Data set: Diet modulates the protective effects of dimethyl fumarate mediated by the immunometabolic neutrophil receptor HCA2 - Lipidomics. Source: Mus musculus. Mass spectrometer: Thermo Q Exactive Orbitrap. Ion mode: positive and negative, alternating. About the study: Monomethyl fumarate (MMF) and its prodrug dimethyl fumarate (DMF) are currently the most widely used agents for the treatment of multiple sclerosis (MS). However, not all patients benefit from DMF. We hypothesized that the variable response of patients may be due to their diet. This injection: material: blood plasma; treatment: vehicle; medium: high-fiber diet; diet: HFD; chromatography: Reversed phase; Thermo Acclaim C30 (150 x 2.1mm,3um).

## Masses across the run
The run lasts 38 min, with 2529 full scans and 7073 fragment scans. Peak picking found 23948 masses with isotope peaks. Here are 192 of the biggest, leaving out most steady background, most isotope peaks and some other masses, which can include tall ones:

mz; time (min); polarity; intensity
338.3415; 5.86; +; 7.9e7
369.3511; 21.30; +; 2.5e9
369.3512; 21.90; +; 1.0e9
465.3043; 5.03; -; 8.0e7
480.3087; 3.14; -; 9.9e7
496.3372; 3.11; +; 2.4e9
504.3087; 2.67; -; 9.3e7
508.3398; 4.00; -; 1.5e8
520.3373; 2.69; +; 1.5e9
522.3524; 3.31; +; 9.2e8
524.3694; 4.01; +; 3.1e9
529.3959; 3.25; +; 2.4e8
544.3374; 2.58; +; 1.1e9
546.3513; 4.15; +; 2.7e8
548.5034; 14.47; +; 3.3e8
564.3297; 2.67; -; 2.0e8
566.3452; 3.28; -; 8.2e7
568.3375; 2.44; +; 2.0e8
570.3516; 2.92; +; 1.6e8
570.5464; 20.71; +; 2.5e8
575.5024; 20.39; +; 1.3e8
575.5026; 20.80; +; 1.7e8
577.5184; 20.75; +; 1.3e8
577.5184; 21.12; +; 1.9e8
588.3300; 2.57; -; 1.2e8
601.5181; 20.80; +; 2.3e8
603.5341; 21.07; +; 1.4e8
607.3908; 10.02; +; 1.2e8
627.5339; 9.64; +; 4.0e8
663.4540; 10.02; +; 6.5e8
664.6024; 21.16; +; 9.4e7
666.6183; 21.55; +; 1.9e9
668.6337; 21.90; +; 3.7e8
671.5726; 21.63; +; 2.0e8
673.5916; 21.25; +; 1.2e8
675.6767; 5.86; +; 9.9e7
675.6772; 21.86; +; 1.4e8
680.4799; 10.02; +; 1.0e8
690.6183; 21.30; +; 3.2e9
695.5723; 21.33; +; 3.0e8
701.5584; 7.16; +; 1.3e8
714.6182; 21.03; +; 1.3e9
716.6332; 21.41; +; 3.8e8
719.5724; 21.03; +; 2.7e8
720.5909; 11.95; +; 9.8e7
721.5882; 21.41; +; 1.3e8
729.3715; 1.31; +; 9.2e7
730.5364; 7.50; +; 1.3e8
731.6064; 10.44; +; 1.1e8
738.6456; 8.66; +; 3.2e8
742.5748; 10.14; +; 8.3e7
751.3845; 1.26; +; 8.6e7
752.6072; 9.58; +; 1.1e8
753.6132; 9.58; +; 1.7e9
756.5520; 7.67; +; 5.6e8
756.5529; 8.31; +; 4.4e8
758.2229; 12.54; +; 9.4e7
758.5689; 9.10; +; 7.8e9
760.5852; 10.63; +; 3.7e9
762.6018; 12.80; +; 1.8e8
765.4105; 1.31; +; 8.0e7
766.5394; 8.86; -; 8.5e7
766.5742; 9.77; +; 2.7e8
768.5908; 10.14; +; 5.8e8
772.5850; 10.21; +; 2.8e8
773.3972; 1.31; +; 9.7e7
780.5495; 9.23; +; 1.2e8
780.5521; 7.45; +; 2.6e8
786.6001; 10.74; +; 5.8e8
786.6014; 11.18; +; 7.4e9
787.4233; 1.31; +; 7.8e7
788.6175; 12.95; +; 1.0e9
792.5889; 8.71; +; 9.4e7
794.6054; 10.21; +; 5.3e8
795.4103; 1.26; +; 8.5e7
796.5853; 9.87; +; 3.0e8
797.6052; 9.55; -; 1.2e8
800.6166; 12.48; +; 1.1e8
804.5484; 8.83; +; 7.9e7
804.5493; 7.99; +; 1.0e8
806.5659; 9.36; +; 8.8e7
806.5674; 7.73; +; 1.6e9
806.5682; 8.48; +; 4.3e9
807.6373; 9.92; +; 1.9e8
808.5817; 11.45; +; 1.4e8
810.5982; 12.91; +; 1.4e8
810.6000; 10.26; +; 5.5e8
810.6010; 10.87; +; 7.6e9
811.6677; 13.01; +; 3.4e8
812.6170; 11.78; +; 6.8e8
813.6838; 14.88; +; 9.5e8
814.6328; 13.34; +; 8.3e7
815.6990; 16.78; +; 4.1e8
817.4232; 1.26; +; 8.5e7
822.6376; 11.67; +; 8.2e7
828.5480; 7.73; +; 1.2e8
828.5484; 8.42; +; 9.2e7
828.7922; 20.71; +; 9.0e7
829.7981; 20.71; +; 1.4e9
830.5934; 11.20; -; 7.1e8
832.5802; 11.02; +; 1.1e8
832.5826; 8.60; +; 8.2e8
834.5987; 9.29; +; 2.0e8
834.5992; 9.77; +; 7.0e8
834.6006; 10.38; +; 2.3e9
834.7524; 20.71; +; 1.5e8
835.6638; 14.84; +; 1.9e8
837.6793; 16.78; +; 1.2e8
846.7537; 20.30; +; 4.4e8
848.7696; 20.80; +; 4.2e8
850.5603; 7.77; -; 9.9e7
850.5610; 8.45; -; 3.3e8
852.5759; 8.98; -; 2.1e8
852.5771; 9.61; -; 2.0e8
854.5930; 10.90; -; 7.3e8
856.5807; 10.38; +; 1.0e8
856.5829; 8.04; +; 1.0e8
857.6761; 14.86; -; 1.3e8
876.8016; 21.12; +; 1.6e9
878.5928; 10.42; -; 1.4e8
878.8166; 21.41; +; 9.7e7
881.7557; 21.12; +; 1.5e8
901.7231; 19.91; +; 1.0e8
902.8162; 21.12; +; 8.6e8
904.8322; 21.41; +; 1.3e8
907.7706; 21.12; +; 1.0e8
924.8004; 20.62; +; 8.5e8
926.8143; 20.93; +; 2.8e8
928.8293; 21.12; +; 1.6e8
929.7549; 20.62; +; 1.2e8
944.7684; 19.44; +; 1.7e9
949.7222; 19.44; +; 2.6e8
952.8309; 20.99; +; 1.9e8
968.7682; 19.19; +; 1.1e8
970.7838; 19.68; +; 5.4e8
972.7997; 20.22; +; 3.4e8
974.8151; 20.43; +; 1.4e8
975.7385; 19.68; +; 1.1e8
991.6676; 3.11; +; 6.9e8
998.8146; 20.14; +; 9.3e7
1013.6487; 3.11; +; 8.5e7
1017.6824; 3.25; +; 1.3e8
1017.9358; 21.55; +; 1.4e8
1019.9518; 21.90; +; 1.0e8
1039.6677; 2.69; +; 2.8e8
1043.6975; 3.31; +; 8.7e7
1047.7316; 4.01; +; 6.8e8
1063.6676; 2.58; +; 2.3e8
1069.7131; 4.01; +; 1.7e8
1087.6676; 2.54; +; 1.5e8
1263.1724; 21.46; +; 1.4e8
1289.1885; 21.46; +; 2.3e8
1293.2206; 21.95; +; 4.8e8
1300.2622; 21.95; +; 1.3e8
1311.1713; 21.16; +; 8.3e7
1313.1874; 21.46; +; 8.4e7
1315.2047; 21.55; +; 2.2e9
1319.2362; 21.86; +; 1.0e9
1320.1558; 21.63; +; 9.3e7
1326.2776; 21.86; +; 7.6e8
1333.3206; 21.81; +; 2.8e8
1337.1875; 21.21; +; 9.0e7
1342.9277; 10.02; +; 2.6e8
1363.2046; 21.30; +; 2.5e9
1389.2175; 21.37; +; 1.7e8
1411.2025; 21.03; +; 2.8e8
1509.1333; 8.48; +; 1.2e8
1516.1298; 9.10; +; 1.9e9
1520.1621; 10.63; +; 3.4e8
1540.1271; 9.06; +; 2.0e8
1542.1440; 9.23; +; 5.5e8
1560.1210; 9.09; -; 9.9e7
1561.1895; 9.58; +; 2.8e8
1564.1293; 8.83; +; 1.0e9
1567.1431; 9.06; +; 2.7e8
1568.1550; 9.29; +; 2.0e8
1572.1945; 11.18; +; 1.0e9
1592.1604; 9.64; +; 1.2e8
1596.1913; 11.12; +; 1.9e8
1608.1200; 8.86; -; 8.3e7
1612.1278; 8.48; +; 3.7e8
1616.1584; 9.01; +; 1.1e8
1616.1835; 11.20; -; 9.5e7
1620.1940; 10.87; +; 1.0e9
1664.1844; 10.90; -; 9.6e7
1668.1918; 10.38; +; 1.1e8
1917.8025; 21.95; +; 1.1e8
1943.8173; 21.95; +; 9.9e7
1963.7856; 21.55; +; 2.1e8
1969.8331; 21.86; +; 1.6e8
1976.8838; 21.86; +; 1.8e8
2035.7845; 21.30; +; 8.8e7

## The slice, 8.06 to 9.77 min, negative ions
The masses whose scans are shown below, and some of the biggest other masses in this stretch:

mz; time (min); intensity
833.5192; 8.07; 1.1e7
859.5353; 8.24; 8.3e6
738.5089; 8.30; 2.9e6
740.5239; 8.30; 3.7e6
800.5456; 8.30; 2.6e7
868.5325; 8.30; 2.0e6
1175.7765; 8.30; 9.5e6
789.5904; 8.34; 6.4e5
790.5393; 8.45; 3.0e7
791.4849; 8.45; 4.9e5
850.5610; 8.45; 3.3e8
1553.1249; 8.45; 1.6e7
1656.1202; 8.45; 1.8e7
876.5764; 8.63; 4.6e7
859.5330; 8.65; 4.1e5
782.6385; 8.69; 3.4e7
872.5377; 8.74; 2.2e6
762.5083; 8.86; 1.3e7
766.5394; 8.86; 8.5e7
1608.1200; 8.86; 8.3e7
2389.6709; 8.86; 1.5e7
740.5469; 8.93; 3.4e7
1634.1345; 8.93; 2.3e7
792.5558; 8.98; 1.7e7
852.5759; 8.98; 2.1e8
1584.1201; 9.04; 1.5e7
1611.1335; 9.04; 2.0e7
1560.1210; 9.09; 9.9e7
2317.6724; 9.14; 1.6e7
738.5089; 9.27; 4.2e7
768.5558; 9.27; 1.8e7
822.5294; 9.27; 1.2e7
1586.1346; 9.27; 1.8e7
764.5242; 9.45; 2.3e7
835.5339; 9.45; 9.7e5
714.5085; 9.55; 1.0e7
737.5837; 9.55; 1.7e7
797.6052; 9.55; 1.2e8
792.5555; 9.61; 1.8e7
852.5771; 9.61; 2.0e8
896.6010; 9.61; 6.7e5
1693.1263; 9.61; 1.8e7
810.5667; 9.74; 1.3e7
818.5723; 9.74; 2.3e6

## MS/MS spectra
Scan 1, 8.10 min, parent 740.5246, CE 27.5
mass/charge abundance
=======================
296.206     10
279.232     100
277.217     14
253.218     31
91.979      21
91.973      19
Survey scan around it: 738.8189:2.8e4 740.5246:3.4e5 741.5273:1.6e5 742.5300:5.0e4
Ion C41H75NO8P-, likely [M-H]- of C41H76NO8P; structure open. (p = 0.98). Likely class: Glycerophospholipids.
Possible structures for C41H76NO8P [M-H]- (probability):
- CCCCCC=CCC=CCCCCCCCC(=O)OCC(COP(=O)(O)OCCN(C)C)OC(=O)CCCCCCCC=CCCCCCC, p=19%
- CCCCCC=CCC=CCCCCCCCC(=O)OC(COC(=O)CCCCCCCC=CCCCCCC)COP(=O)(O)OCCN(C)C, p=18%
- not listed, p=63%
Fragment ions:
- 279.232: C18H31O2-
- 277.217: C18H29O2-
- 253.218: C16H29O2-

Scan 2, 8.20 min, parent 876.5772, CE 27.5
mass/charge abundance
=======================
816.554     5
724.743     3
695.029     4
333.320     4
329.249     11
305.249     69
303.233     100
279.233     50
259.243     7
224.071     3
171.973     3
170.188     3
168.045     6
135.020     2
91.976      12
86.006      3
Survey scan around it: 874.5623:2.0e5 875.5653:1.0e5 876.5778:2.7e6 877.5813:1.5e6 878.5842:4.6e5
The fragments point to phosphatidylcholine: PC 20:3_20:4, C48H82NO8P, [M+HCOO]-.
Fragment ions:
- 816.554: C47H79NO8P- (C2H4O2 lost)
- 329.249: C22H33O2-
- 305.249: C20H33O2-
- 303.233: C20H31O2-
- 279.233: C18H31O2-
- 259.243: C19H31-

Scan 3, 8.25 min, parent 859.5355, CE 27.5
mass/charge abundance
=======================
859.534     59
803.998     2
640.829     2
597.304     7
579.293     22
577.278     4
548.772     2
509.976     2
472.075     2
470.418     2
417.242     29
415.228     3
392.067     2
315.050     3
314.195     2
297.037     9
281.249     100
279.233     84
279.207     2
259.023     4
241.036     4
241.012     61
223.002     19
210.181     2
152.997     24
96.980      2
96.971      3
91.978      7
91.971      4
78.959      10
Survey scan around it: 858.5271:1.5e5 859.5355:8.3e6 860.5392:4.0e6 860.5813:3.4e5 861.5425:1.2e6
Lipid: PI 18:1_18:2 (C45H81O13P, [M-H]-). Chain lengths come from the fragments; sn-positions and double-bond positions are open.
Fragment ions:
- 859.534: C45H80O13P- precursor
- 597.304: C27H50O12P-
- 579.293: C27H48O11P-
- 281.249: C18H33O2-
- 279.233: C18H31O2-
- 241.012: C6H10O8P-
- 223.002: C6H8O7P-
- 152.997: C3H6O5P-
- 78.959: O3P-

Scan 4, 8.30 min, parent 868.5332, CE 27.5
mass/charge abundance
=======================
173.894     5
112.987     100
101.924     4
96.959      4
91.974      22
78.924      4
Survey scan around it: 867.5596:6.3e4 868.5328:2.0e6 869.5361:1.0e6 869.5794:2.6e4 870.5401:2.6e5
Ion formula C44H80NNaO12P-; adduct and structure open. Another ion of the same compound would help confirm this. (p = 0.97)

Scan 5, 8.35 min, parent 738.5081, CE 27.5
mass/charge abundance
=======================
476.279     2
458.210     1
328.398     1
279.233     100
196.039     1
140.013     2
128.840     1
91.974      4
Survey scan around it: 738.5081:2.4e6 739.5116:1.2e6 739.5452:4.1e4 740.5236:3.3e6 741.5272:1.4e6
The fragments point to phosphatidylethanolamine: PE 18:2_18:2, C41H74NO8P, [M-H]-. Chain lengths come from the fragments; sn-positions and double-bond positions are open.
Fragment ions:
- 279.233: C18H31O2-

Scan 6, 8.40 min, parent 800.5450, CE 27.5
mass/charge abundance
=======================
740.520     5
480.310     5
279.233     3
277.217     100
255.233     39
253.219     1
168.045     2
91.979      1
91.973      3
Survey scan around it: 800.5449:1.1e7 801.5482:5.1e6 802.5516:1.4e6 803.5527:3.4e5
Fragments are those of a phosphatidylcholine. Mass fits PC 16:0_18:3, C42H78NO8P, as [M+HCOO]-. Double-bond positions are not determined.
Fragment ions:
- 740.520: C41H75NO8P- (C2H4O2 lost)
- 480.310: C23H47NO7P-
- 277.217: C18H29O2-
- 255.233: C16H31O2-

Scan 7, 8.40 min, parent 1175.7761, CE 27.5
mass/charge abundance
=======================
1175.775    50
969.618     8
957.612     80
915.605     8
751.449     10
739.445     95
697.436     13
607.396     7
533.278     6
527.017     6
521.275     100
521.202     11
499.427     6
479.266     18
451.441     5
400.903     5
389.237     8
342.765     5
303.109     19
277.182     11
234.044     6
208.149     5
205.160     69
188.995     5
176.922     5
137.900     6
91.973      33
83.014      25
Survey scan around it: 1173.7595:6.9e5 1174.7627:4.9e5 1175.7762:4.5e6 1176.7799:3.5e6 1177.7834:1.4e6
Formula C73H108O12, ion [M-H]-. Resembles Antioxidant 1010 (CC(C)(C)c1cc(CCC(=O)OCC(COC(=O)CCc2cc(C(C)(C)C)c(O)c(C(C)(C)C)c2)(COC(=O)CCc2cc(C(C)(C)C)c(O)c(C(C)(C)C)c2)COC(=O)CCc2cc(C(C)(C)C)c(O)c(C(C)(C)C)c2)cc(C(C)(C)C)c1O) but not peak for peak; possibly an isomer.
Fragment ions:
- 1175.775: C73H107O12- precursor
- 969.618: C59H85O11-
- 957.612: C58H85O11-
- 915.605: C56H83O10-
- 751.449: C44H63O10-
- 697.436: C41H61O9-
- 389.237: C23H33O5-
- 277.182: C17H25O3-
- 205.160: C14H21O-
- 83.014: C4H3O2-

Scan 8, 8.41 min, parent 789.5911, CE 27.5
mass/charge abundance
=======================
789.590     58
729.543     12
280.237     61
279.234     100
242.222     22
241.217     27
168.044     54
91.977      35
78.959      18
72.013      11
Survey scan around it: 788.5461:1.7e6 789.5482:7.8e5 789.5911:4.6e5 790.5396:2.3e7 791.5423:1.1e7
Ion formula probably C46H82N2O6P-. Another ion of the same compound would help confirm this. (p = 0.57) The spectrum may be mixed.
Fragment ions:
- 789.590: C46H82N2O6P- precursor
- 729.543: C43H74N2O5P- (C3H8O lost)
- 279.234: C18H31O2-
- 241.217: C15H29O2-
- 168.044: C4H11NO4P-
- 78.959: O3P-

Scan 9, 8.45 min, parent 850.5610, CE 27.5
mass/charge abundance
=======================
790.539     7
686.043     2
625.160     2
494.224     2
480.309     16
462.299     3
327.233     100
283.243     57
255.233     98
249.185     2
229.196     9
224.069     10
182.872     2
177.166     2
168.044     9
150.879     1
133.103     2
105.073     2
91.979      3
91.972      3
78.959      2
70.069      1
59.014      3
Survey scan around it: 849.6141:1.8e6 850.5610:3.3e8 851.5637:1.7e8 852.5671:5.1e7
Fragments are those of a phosphatidylcholine. Mass fits PC 16:0_22:6, C46H80NO8P, as [M+HCOO]-.
Fragment ions:
- 790.539: C45H77NO8P- (C2H4O2 lost)
- 480.309: C23H47NO7P-
- 283.243: C21H31-
- 255.233: C16H31O2-
- 229.196: C17H25-
- 224.069: C7H15NO5P-
- 168.044: C4H11NO4P-

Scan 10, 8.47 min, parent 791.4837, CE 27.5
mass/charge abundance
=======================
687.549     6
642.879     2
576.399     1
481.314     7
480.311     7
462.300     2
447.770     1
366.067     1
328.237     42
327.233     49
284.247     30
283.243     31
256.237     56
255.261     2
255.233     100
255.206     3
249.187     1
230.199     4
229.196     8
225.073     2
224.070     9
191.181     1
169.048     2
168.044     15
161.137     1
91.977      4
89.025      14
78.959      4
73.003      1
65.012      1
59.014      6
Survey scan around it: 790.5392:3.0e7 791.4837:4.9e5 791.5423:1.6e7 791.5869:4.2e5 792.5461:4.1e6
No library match. No confident formula. By mass alone: 89.025 C3H5O3-, 59.014 C2H3O2-. The spectrum may be mixed.

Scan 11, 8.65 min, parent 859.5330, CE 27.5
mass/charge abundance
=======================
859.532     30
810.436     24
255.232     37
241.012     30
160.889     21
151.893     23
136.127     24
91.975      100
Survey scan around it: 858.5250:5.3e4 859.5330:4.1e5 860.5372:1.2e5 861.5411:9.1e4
Ion C45H80O13P-, likely [M-H]- of C45H81O13P; structure open. (p = 0.72).
Fragment ions:
- 859.532: C45H80O13P- precursor
- 255.232: C16H31O2-
- 241.012: C6H10O8P-

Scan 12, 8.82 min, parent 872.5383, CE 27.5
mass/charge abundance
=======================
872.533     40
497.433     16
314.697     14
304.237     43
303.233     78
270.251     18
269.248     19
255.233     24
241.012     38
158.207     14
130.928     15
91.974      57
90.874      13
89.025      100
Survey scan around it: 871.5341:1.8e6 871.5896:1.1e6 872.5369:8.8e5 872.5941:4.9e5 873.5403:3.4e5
Probably PI 37:4, C46H81O13P, as [M-H]-. The selected precursor is its M+1 isotope peak. (p = 0.86)

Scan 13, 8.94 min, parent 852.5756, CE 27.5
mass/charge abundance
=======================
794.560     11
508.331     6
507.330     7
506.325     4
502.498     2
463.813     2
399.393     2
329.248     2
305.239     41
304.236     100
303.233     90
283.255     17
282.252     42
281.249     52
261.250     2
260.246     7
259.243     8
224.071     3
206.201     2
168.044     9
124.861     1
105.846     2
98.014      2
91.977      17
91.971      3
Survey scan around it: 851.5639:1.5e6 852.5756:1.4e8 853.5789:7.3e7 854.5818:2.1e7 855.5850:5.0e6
Ion formula C47H83NO10P-; adduct and structure open.

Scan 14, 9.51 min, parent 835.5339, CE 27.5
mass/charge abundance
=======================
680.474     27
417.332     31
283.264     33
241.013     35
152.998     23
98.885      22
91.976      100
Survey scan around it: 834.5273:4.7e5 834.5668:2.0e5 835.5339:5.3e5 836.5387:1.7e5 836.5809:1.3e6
Probably PI 34:1, C43H81O13P, as [M-H]-. (p = 0.80).
Fragment ions:
- 283.264: C18H35O2-

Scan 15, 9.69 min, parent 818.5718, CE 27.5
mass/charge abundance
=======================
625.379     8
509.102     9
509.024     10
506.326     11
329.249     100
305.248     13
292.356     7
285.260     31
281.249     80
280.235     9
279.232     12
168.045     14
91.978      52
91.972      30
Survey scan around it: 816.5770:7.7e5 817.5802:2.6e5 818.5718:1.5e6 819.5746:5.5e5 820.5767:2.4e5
Ion C47H81NO8P-, likely [M-H]- of C47H82NO8P; structure open. (p = 0.93).
Fragment ions:
- 506.326: C25H49NO7P-
- 329.249: C22H33O2-
- 305.248: C20H33O2-
- 285.260: C21H33-
- 281.249: C18H33O2-
- 279.232: C18H31O2-

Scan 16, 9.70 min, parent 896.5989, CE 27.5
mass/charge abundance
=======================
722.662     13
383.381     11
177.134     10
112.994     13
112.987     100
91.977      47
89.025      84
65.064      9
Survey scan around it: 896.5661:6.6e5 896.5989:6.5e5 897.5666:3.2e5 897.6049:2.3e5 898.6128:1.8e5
Ion formula probably C49H87NO11P-. Another ion of the same compound would help confirm this. (p = 0.65) The spectrum may be mixed.
Fragment ions:
- 112.987: C4HO4-
- 89.025: C3H5O3-

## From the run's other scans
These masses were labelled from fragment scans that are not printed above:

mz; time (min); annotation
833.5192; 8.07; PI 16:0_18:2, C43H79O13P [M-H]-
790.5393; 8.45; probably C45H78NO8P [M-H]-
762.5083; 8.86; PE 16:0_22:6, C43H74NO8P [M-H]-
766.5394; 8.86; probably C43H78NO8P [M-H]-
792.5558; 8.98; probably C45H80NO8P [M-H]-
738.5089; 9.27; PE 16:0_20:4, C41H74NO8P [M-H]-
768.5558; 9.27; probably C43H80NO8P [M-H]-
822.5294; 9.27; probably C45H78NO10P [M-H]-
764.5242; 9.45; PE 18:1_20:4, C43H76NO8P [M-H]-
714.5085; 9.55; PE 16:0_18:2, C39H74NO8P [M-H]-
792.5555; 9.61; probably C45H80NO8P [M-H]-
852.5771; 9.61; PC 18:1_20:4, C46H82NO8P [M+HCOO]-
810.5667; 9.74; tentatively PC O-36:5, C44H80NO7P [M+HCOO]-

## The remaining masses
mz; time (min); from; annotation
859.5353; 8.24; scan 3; PI 18:1_18:2, C45H81O13P [M-H]-
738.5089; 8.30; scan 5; PE 18:2_18:2, C41H74NO8P [M-H]-
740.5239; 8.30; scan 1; probably C41H76NO8P [M-H]-
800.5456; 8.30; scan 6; PC 16:0_18:3, C42H78NO8P [M+HCOO]-
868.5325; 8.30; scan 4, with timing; probably [M+HCOO+HCOONa]- of the molecule that gives 800.5456 (PC 16:0_18:3)
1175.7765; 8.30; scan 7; tentatively Antioxidant 1010 or an isomer, C73H108O12 [M-H]-, usually a lab contaminant
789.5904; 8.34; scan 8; tentatively C46H82N2O6P- (the spectrum may be mixed)
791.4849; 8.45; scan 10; no label
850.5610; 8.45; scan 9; PC 16:0_22:6, C46H80NO8P [M+HCOO]-
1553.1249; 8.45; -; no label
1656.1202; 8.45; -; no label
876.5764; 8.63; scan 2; PC 20:3_20:4, C48H82NO8P [M+HCOO]-
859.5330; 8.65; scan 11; probably C45H81O13P [M-H]-
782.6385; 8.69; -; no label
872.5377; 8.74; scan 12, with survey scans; probably an isotope peak of 871.5343
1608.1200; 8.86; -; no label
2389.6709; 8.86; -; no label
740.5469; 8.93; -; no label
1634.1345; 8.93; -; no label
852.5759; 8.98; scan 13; probably C47H83NO10P-
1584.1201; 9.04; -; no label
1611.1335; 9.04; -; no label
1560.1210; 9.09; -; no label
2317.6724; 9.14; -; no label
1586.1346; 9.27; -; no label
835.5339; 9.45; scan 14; likely PI 34:1, C43H81O13P [M-H]-
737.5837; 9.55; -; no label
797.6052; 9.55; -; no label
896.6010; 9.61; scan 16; tentatively C49H87NO11P- (the spectrum may be mixed)
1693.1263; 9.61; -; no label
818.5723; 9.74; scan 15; probably C47H82NO8P [M-H]-

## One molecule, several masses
- At 8.30 min, 2 masses probably come from one molecule, PC 16:0_18:3 (C42H78NO8P): 800.5456 [M+HCOO]- and 868.5325 [M+HCOO+HCOONa]-.